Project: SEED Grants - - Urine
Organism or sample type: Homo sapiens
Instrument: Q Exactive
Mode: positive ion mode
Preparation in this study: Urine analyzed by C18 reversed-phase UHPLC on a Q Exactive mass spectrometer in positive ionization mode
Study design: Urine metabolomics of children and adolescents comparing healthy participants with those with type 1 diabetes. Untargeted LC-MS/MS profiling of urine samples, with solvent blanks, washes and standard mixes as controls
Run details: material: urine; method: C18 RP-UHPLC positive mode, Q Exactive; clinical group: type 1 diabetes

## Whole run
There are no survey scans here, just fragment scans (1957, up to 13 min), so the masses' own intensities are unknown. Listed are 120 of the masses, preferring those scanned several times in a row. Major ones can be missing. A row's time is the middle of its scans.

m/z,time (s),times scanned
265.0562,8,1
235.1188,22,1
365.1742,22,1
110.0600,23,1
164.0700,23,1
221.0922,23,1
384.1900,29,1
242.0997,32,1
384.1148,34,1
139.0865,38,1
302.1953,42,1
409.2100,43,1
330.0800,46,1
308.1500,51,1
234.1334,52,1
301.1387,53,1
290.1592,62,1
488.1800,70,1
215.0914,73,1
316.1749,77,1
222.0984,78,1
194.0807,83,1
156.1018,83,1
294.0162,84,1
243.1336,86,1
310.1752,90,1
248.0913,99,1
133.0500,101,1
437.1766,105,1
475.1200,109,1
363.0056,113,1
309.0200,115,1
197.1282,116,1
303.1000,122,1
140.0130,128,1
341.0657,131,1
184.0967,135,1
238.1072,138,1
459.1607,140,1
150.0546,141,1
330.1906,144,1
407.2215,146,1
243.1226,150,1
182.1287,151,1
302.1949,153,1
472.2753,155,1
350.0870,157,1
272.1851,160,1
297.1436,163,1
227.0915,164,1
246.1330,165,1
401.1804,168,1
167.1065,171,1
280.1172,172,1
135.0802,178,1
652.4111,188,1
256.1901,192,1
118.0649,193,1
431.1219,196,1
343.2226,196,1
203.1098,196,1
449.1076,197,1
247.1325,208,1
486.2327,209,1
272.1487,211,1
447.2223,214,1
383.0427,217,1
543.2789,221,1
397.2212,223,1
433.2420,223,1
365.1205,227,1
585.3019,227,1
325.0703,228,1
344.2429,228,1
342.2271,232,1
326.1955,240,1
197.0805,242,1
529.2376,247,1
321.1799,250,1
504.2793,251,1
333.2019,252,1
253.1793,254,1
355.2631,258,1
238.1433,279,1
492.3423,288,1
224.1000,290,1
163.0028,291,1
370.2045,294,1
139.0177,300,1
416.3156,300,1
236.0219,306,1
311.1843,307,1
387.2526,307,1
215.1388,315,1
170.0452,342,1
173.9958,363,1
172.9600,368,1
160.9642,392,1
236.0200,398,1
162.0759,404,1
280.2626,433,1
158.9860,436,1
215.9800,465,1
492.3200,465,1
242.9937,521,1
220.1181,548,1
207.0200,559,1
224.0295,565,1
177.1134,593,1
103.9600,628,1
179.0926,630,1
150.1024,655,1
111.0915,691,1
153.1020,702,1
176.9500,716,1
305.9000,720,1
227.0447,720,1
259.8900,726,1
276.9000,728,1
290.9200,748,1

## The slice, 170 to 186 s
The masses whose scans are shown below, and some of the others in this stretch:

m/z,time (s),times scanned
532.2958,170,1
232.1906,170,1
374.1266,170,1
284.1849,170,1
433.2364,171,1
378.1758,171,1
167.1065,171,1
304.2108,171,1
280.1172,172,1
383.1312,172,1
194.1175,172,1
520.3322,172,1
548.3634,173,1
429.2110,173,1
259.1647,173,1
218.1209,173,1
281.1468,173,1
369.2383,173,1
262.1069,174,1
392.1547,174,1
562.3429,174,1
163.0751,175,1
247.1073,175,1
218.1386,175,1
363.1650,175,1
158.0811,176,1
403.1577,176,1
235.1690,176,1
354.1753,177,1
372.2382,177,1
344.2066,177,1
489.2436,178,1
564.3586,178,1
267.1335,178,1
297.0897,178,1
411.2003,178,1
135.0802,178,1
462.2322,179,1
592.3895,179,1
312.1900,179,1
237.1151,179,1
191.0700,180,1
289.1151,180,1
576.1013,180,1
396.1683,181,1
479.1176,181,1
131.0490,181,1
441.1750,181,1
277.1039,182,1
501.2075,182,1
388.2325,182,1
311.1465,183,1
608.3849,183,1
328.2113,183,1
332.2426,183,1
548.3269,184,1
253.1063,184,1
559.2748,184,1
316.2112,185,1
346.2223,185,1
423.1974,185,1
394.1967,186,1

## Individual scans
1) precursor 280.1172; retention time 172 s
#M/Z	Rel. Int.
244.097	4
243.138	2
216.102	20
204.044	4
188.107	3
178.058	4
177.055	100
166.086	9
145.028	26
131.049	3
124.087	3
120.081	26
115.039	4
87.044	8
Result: Ion C14H18NO5+, likely [M+H]+ of C14H17NO5; structure open.
Peak assignments: 216.102: C13H14NO2+ (CH2O2 + H2O lost) | 177.055: C10H9O3+ | 166.086: C9H12NO2+ | 145.028: C9H5O2+ | 120.081: C8H10N+ | 87.044: C4H7O2+

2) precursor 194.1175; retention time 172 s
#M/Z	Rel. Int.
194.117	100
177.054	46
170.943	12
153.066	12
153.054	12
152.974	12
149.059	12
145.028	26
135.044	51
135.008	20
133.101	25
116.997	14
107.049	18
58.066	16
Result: Ion C11H16NO2+, likely [M+H]+ of C11H15NO2; structure open.
Peak assignments: 194.117: precursor | 149.059: C9H9O2+ (C2H7N lost) | 135.044: C8H7O2+ (C3H9N lost) | 133.101: C10H13+ (CH3NO2 lost) | 107.049: C7H7O+ (C4H9NO lost) | 58.066: C3H8N+

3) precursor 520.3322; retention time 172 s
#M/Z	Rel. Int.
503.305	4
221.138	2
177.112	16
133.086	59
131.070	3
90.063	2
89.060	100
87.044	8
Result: [M+NH4]+ of undecaethylene glycol (C22H46O12); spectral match. OCCOCCOCCOCCOCCOCCOCCOCCOCCOCCOCCO.
Peak assignments: 503.305: C22H47O12+ (NH3 lost) | 221.138: C10H21O5+ (*CCOCCOCCOCCOCCO) | 177.112: C8H17O4+ (*CCOCCOCCOCCO) | 133.086: C6H13O3+ (*CCOCCOCCO) | 131.070: C6H11O3+ | 89.060: C4H9O2+ (*CCOCCO) | 87.044: C4H7O2+

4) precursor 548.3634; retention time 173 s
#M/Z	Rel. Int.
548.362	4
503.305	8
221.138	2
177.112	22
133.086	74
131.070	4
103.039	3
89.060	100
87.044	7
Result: Ion C24H54NO12+, likely [M+NH4]+ of C24H50O12; structure open. Class: Organooxygen compounds.
Ranked candidates for C24H50O12 [M+NH4]+: CCOCCOCCOCCOCCOCCOCCOCCOCCOCCOCCOCCO (in silico) (0.13) | other (0.87)
Peak assignments: 548.362: precursor | 503.305: C22H47O12+ (C2H7N lost) | 177.112: C8H17O4+ | 133.086: C6H13O3+ | 89.060: C4H9O2+ | 87.044: C4H7O2+

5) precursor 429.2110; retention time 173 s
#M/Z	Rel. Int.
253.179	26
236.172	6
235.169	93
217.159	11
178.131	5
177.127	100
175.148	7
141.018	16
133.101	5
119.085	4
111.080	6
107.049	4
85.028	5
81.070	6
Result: Ion C21H33O9+, likely [M+H]+ of C21H32O9; structure open.
Peak assignments: 253.179: C15H25O3+ | 235.169: C15H23O2+ | 217.159: C15H21O+ | 177.127: C12H17O+ | 175.148: C13H19+ | 141.018: C6H5O4+ | 133.101: C10H13+ | 119.085: C9H11+ | 111.080: C7H11O+ | 107.049: C7H7O+ | 85.028: C4H5O2+ | 81.070: C6H9+

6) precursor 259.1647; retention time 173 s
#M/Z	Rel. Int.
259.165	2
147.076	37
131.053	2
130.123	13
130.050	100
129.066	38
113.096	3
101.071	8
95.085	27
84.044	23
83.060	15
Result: Tentatively 4-methylhexanoylglutamine, CCC(C)CCC(=O)NC(CCC(N)=O)C(=O)O or a related isomer (C12H22N2O4, [M+H]+).
Peak assignments: 259.165: precursor | 147.076: C5H11N2O3+ | 130.123: C7H16NO+ | 130.050: C5H8NO3+ | 129.066: C5H9N2O2+ | 101.071: C4H9N2O+ | 95.085: C7H11+ | 84.044: C4H6NO+ | 83.060: C4H7N2+

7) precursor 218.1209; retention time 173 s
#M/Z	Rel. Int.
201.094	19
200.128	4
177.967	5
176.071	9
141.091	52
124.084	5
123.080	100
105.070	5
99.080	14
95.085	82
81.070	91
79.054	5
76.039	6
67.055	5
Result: Best ion formula, uncertain: C10H20NO2S+.
Peak assignments: 201.094: C10H17O2S+ (NH3 lost) | 141.091: C8H13O2+ (C2H7NS lost) | 123.080: C8H11O+ | 105.070: C8H9+ | 99.080: C6H11O+ | 95.085: C7H11+ | 81.070: C6H9+ | 79.054: C6H7+ | 76.039: C2H6NO2+ | 67.055: C5H7+

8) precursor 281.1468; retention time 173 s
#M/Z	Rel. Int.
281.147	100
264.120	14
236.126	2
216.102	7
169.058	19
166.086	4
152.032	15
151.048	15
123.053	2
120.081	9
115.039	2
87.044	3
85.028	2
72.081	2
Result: Appears at about the same time as scan 6, and the two masses fit one molecule, C12H22N2O4, as [M+H]+ there and [M+Na]+ here. The ion is then C12H22N2NaO4+.
Peak assignments: 281.147: precursor | 264.120: C12H19NNaO4+ (NH3 lost) | 236.126: C11H19NNaO3+ (CH3NO lost) | 169.058: C5H10N2NaO3+ | 166.086: C9H12NO2+ | 152.032: C5H7NNaO3+ | 151.048: C5H8N2NaO2+ | 123.053: C4H8N2NaO+ | 120.081: C8H10N+ | 115.039: C5H7O3+ | 87.044: C4H7O2+ | 85.028: C4H5O2+ | 72.081: C4H10N+

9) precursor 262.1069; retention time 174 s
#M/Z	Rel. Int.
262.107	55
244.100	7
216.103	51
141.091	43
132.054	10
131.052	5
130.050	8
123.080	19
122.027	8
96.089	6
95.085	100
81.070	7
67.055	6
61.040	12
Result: Ion C14H16NO4+; neutral C14H15NO4, RDBE 8; structure open.
Peak assignments: 262.107: precursor | 216.103: C13H14NO2+ (CH2O2 lost) | 141.091: C8H13O2+ | 130.050: C5H8NO3+ | 123.080: C8H11O+ | 95.085: C7H11+ | 81.070: C6H9+ | 67.055: C5H7+

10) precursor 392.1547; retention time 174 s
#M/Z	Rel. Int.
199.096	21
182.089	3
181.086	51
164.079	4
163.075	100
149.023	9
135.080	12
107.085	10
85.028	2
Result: Ion C16H26NO10+, likely [M+NH4]+ of C16H22O10; structure open.
Ranked candidates for C16H22O10 [M+NH4]+: CC(=CC1C(C(=O)OC2OC(C(=O)O)C(O)C(O)C2O)C1(C)C)C(=O)O (0.13) | other (0.87)
Peak assignments: 199.096: C10H15O4+ | 181.086: C10H13O3+ | 163.075: C10H11O2+ | 149.023: C8H5O3+ | 135.080: C9H11O+ | 107.085: C8H11+

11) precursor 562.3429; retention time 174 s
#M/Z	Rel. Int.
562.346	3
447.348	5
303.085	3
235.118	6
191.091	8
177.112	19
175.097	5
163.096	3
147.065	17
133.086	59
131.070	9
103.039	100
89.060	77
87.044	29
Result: Ion C24H52NO13+, likely [M+NH4]+ of C24H48O13; structure open. Class: Carboxylic acids and derivatives.
Ranked candidates for C24H48O13 [M+NH4]+: CCOC(=O)COCCOCCOCCOCCOCCOCCOCCOCCOCCOCCO (in silico) (0.19) | COC(=O)CCOCCOCCOCCOCCOCCOCCOCCOCCOCCOCCO (0.03) | other (0.78)
Peak assignments: 562.346: precursor | 235.118: C10H19O6+ | 191.091: C8H15O5+ | 177.112: C8H17O4+ | 175.097: C8H15O4+ | 147.065: C6H11O4+ | 133.086: C6H13O3+ | 131.070: C6H11O3+ | 103.039: C4H7O3+ | 89.060: C4H9O2+ | 87.044: C4H7O2+

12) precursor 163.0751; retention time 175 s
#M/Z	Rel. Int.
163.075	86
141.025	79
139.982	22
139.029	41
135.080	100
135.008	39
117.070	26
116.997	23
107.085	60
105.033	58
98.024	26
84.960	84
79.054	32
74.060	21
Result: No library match. Formula: undetermined. Precursor loses CO to 135.080, CH2O2 to 117.070. Small ions: 135.080 C9H11O+, 117.070 C9H9+, 107.085 C8H11+, 79.054 C6H7+.

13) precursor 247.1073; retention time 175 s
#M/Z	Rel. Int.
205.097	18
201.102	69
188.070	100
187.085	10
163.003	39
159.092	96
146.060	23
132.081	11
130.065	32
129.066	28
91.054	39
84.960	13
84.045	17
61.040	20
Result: Formula C13H14N2O3, ion [M+H]+. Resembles N-Acetyltryptophan (CC(=O)NC(Cc1c[nH]c2ccccc12)C(=O)O) but not peak for peak; possibly an isomer.
Peak assignments: 205.097: C11H13N2O2+ (C2H2O lost) | 201.102: C12H13N2O+ (CH2O2 lost) | 188.070: C11H10NO2+ (C2H5NO lost) | 159.092: C10H11N2+ (C3H4O3 lost) | 146.060: C9H8NO+ | 132.081: C9H10N+ | 130.065: C9H8N+

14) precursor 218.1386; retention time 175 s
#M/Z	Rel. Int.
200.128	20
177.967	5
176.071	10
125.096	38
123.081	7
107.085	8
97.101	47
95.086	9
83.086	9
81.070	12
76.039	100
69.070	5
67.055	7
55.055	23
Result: Ion formula C10H20NO4+; adduct and structure open. Class: Carboxylic acids and derivatives.
Peak assignments: 200.128: C10H18NO3+ (H2O lost) | 125.096: C8H13O+ (C2H7NO3 lost) | 123.081: C8H11O+ | 107.085: C8H11+ | 97.101: C7H13+ | 95.086: C7H11+ | 83.086: C6H11+ | 81.070: C6H9+ | 76.039: C2H6NO2+ | 69.070: C5H9+ | 67.055: C5H7+ | 55.055: C4H7+

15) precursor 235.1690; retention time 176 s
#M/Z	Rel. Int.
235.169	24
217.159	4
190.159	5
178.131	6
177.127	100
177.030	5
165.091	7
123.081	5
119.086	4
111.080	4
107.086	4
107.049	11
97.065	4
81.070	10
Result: Ion formula C15H23O2+; adduct and structure open.
Peak assignments: 235.169: precursor | 217.159: C15H21O+ (H2O lost) | 177.127: C12H17O+ (C3H6O lost) | 165.091: C10H13O2+ (C5H10 lost) | 123.081: C8H11O+ | 119.086: C9H11+ | 111.080: C7H11O+ | 107.086: C8H11+ | 107.049: C7H7O+ | 81.070: C6H9+

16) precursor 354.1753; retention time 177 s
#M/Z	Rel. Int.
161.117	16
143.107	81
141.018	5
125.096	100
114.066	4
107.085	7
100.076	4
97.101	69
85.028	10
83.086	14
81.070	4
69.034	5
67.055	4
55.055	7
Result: Ion C14H28NO9+, likely [M+NH4]+ of C14H24O9; structure open.
Peak assignments: 161.117: C8H17O3+ | 143.107: C8H15O2+ | 141.018: C6H5O4+ | 125.096: C8H13O+ | 107.085: C8H11+ | 97.101: C7H13+ | 85.028: C4H5O2+ | 83.086: C6H11+ | 81.070: C6H9+ | 69.034: C4H5O+ | 67.055: C5H7+ | 55.055: C4H7+

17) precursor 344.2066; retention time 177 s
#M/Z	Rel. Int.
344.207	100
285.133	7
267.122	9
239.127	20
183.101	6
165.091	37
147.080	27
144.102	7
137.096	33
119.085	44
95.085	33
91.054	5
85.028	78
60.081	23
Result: [M+H]+ of CAR 10:2;O2, C17H29NO6 (rule-based lipid annotation).
Peak assignments: 344.207: precursor | 285.133: C14H21O6+ (C3H9N lost) | 267.122: C14H19O5+ | 239.127: C13H19O4+ | 183.101: C10H15O3+ | 165.091: C10H13O2+ | 147.080: C10H11O+ | 144.102: C7H14NO2+ | 137.096: C9H13O+ | 119.085: C9H11+ | 95.085: C7H11+ | 91.054: C7H7+ | 85.028: C4H5O2+ | 60.081: C3H10N+

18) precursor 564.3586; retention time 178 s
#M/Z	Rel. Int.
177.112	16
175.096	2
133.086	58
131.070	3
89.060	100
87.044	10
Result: [M+NH4]+ of dodecaethylene glycol (C24H50O13); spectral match. C(COCCOCCOCCO)OCCOCCOCCOCCOCCOCCOCCOCCO.
Peak assignments: 177.112: C8H17O4+ (*CCOCCOCCOCCO) | 175.096: C8H15O4+ | 133.086: C6H13O3+ (*CCOCCOCCO) | 131.070: C6H11O3+ | 89.060: C4H9O2+ (*CCOCCO) | 87.044: C4H7O2+

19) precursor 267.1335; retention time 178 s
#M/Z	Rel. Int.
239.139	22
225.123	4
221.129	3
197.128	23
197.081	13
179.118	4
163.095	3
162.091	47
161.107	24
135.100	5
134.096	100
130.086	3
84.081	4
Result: Ion formula C13H19N2O4+; adduct and structure open.
Peak assignments: 239.139: C12H19N2O3+ (CO lost) | 225.123: C11H17N2O3+ (C2H2O lost) | 197.128: C10H17N2O2+ (C3H2O2 lost) | 197.081: C10H13O4+ (C3H6N2 lost) | 162.091: C10H12NO+ | 161.107: C10H13N2+ | 134.096: C9H12N+ | 84.081: C5H10N+

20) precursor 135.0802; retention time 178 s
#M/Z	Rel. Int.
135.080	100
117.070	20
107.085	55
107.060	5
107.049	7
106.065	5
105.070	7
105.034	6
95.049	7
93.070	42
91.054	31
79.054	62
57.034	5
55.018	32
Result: Ion formula C9H11O+; adduct and structure open.
Peak assignments: 135.080: precursor | 117.070: C9H9+ (H2O lost) | 107.085: C8H11+ (CO lost) | 107.049: C7H7O+ (C2H4 lost) | 105.070: C8H9+ (CH2O lost) | 105.034: C7H5O+ (C2H6 lost) | 95.049: C6H7O+ (C3H4 lost) | 93.070: C7H9+ (C2H2O lost) | 91.054: C7H7+ (C2H4O lost) | 79.054: C6H7+ (C3H4O lost) | 57.034: C3H5O+ (C6H6 lost) | 55.018: C3H3O+ (C6H8 lost)

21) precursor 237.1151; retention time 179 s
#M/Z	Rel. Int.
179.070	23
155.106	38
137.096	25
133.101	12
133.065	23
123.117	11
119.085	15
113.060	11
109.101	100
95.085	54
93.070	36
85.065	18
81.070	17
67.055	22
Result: Ion C10H21O4S+, likely [M+H]+ of C10H20O4S; structure open.
Ranked candidates for C10H20O4S [M+H]+: C[S+]([O-])CCCCCCC(O)CC(=O)O (in silico) (0.07) | C[S+]([O-])CCCCCC(O)CCC(=O)O (in silico) (0.04) | other (0.89)
Peak assignments: 155.106: C9H15O2+ | 137.096: C9H13O+ | 133.101: C10H13+ | 133.065: C9H9O+ | 123.117: C9H15+ | 119.085: C9H11+ | 113.060: C6H9O2+ | 109.101: C8H13+ | 95.085: C7H11+ | 93.070: C7H9+ | 85.065: C5H9O+ | 81.070: C6H9+ | 67.055: C5H7+

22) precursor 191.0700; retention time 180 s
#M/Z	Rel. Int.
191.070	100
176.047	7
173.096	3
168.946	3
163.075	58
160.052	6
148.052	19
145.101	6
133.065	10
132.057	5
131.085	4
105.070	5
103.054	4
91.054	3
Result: Ion formula C11H11O3+; adduct and structure open. Class: Cinnamic acids and derivatives.
Peak assignments: 191.070: precursor | 176.047: C10H8O3+• | 163.075: C10H11O2+ (CO lost) | 160.052: C10H8O2+• | 148.052: C9H8O2+• | 133.065: C9H9O+ (C2H2O2 lost) | 105.070: C8H9+ (C3H2O3 lost) | 103.054: C8H7+ (C3H4O3 lost) | 91.054: C7H7+

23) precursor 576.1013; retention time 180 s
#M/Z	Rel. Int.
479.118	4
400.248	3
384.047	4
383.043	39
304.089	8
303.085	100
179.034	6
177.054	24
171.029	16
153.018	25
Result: Ion C22H26NO15S+, likely [M+NH4]+ of C22H22O15S; structure open.
Peak assignments: 383.043: C16H15O9S+ | 303.085: C16H15O6+ | 179.034: C9H7O4+ | 177.054: C10H9O3+ | 171.029: C7H7O5+ | 153.018: C7H5O4+

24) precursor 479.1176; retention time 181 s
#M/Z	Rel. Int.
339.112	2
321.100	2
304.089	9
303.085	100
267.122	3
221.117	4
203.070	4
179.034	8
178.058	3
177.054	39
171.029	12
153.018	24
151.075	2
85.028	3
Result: Ion formula C22H23O12+; adduct and structure open. Class: Flavonoids.
Peak assignments: 303.085: C16H15O6+ | 221.117: C13H17O3+ | 179.034: C9H7O4+ | 177.054: C10H9O3+ | 171.029: C7H7O5+ | 153.018: C7H5O4+

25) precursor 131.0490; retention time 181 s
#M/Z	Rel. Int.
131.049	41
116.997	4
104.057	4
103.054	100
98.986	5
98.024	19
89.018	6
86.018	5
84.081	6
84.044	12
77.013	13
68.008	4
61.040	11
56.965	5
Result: Ion formula C9H7O+; adduct and structure open.
Ranked candidates: Indenone, O=C1C=Cc2ccccc21 as [M+H]+ (0.05) | Cinnamic acid, O=C(O)C=Cc1ccccc1 as [M+H-H2O]+ (0.05) | other (0.90)
Peak assignments: 131.049: precursor | 103.054: C8H7+ (CO lost)

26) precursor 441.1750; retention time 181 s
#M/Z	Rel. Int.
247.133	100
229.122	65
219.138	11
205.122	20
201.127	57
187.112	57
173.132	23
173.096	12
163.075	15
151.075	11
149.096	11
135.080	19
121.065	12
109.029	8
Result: Ion C21H29O10+, likely [M+H]+ of C21H28O10; structure open.
Peak assignments: 247.133: C15H19O3+ | 229.122: C15H17O2+ | 219.138: C14H19O2+ | 205.122: C13H17O2+ | 201.127: C14H17O+ | 187.112: C13H15O+ | 173.132: C13H17+ | 173.096: C12H13O+ | 163.075: C10H11O2+ | 151.075: C9H11O2+ | 149.096: C10H13O+ | 135.080: C9H11O+ | 121.065: C8H9O+ | 109.029: C6H5O2+

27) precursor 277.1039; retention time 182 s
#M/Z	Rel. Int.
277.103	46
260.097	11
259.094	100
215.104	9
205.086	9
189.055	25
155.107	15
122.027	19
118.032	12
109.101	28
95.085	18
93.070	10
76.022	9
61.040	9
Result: Ion C13H18NaO5+, likely [M+Na]+ of C13H18O5; structure open.
Peak assignments: 277.103: precursor | 259.094: C13H16NaO4+ (H2O lost) | 215.104: C12H16NaO2+ (CH2O3 lost) | 205.086: C12H13O3+ | 189.055: C11H9O3+ | 155.107: C9H15O2+ | 109.101: C8H13+ | 95.085: C7H11+ | 93.070: C7H9+

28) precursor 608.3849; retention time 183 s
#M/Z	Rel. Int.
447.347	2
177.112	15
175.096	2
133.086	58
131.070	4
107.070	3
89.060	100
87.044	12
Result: Level 3: C26H54O14 | [M+NH4]+ | HO-PEG13-OH or isomer | OCCOCCOCCOCCOCCOCCOCCOCCOCCOCCOCCOCCOCCO.
Peak assignments: 177.112: C8H17O4+ | 133.086: C6H13O3+ | 89.060: C4H9O2+ | 87.044: C4H7O2+

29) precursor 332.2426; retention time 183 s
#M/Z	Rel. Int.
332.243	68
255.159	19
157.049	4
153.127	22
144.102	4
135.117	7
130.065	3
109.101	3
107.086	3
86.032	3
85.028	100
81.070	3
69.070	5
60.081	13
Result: acylcarnitine; CAR 10:0;O; C17H33NO5; [M+H]+.
Peak assignments: 332.243: precursor | 255.159: C14H23O4+ | 157.049: C7H9O4+ | 153.127: C10H17O+ | 135.117: C10H15+ | 85.028: C4H5O2+ | 69.070: C5H9+ | 60.081: C3H10N+

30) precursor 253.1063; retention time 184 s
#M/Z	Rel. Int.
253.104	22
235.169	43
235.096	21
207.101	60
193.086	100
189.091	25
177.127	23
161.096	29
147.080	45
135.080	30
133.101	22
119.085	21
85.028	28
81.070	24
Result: Ion C13H17O5+, likely [M+H]+ of C13H16O5; structure open.
Peak assignments: 253.104: precursor | 235.096: C13H15O4+ (H2O lost) | 207.101: C12H15O3+ (CH2O2 lost) | 193.086: C11H13O3+ (C2H4O2 lost) | 189.091: C12H13O2+ (CH2O2 + H2O lost) | 161.096: C11H13O+ (C2H4O4 lost) | 147.080: C10H11O+ | 135.080: C9H11O+ | 133.101: C10H13+ | 119.085: C9H11+ | 85.028: C4H5O2+ | 81.070: C6H9+

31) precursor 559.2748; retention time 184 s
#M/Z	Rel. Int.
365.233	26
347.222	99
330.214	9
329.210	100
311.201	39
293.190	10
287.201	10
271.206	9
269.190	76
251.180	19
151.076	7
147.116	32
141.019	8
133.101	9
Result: Ion C27H43O12+, likely [M+H]+ of C27H42O12; structure open. Class: Steroids and steroid derivatives.
Peak assignments: 365.233: C21H33O5+ | 347.222: C21H31O4+ | 329.210: C21H29O3+ | 293.190: C21H25O+ | 287.201: C19H27O2+ | 271.206: C19H27O+ | 269.190: C19H25O+ | 251.180: C19H23+ | 151.076: C9H11O2+ | 147.116: C11H15+ | 141.019: C6H5O4+ | 133.101: C10H13+

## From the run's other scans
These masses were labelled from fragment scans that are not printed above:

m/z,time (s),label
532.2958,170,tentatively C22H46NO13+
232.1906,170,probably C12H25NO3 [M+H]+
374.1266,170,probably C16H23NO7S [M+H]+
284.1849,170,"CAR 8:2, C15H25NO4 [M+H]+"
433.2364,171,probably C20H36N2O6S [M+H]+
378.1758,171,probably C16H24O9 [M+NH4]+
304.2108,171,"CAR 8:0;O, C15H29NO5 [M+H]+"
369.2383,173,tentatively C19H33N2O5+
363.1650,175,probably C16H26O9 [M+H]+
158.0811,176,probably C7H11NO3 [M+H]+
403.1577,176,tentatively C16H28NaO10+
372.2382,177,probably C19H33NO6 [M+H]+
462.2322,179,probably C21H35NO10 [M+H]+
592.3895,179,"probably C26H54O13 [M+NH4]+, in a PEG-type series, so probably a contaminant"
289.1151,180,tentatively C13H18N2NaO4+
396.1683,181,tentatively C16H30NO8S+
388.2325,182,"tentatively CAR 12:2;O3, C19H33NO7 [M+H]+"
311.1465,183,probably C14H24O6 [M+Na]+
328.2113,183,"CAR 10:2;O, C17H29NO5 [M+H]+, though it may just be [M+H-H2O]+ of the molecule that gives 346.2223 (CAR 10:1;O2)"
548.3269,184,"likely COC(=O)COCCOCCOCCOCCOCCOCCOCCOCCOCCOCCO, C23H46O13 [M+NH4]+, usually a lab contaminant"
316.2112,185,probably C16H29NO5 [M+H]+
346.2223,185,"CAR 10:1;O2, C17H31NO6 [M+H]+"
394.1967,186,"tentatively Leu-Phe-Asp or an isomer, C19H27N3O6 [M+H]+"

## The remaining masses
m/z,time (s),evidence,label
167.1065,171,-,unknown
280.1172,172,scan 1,probably C14H17NO5 [M+H]+
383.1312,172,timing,probably [M+Na]+ of the molecule that gives 378.1758 (C16H24O9)
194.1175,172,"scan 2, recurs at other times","probably C11H15NO2 [M+H]+ (perhaps background, or a peak's tail)"
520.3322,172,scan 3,"putatively undecaethylene glycol, C22H46O12 [M+NH4]+, usually a lab contaminant"
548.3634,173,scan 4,"probably C24H50O12 [M+NH4]+, in a PEG-type series, so probably a contaminant"
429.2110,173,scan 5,probably C21H32O9 [M+H]+
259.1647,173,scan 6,"tentatively 4-methylhexanoylglutamine or an isomer, C12H22N2O4 [M+H]+"
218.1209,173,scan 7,tentatively C10H20NO2S+
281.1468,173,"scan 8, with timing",probably [M+Na]+ of the molecule that gives 259.1647 (tentatively 4-methylhexanoylglutamine or an isomer)
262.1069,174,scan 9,C14H16NO4+
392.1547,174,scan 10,probably C16H22O10 [M+NH4]+
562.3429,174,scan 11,"probably C24H48O13 [M+NH4]+, in a PEG-type series, so probably a contaminant"
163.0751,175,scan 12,unknown
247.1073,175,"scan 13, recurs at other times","tentatively N-Acetyltryptophan or an isomer, C13H14N2O3 [M+H]+ (perhaps background, or a peak's tail)"
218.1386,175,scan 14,C10H20NO4+
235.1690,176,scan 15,C15H23O2+
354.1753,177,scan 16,probably C14H24O9 [M+NH4]+
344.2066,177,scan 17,"CAR 10:2;O2, C17H29NO6 [M+H]+"
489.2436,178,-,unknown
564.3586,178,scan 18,"putatively dodecaethylene glycol, C24H50O13 [M+NH4]+, usually a lab contaminant"
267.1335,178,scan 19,C13H19N2O4+
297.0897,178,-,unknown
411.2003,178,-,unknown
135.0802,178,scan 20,C9H11O+
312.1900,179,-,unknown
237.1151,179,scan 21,probably C10H20O4S [M+H]+
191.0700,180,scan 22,C11H11O3+
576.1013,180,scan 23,probably C22H22O15S [M+NH4]+
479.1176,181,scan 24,C22H23O12+
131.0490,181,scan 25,C9H7O+
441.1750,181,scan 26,probably C21H28O10 [M+H]+
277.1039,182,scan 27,probably C13H18O5 [M+Na]+
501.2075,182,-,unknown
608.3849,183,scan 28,"tentatively HO-PEG13-OH or an isomer, C26H54O14 [M+NH4]+, usually a lab contaminant"
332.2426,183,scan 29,"CAR 10:0;O, C17H33NO5 [M+H]+"
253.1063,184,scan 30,probably C13H16O5 [M+H]+
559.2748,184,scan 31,probably C27H42O12 [M+H]+
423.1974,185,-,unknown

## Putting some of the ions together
- At 171 s, 2 masses probably come from one molecule, C16H24O9: 378.1758 [M+NH4]+ and 383.1312 [M+Na]+.
- At 173 s, 2 masses probably come from one molecule, tentatively 4-methylhexanoylglutamine or an isomer (C12H22N2O4): 259.1647 [M+H]+ and 281.1468 [M+Na]+.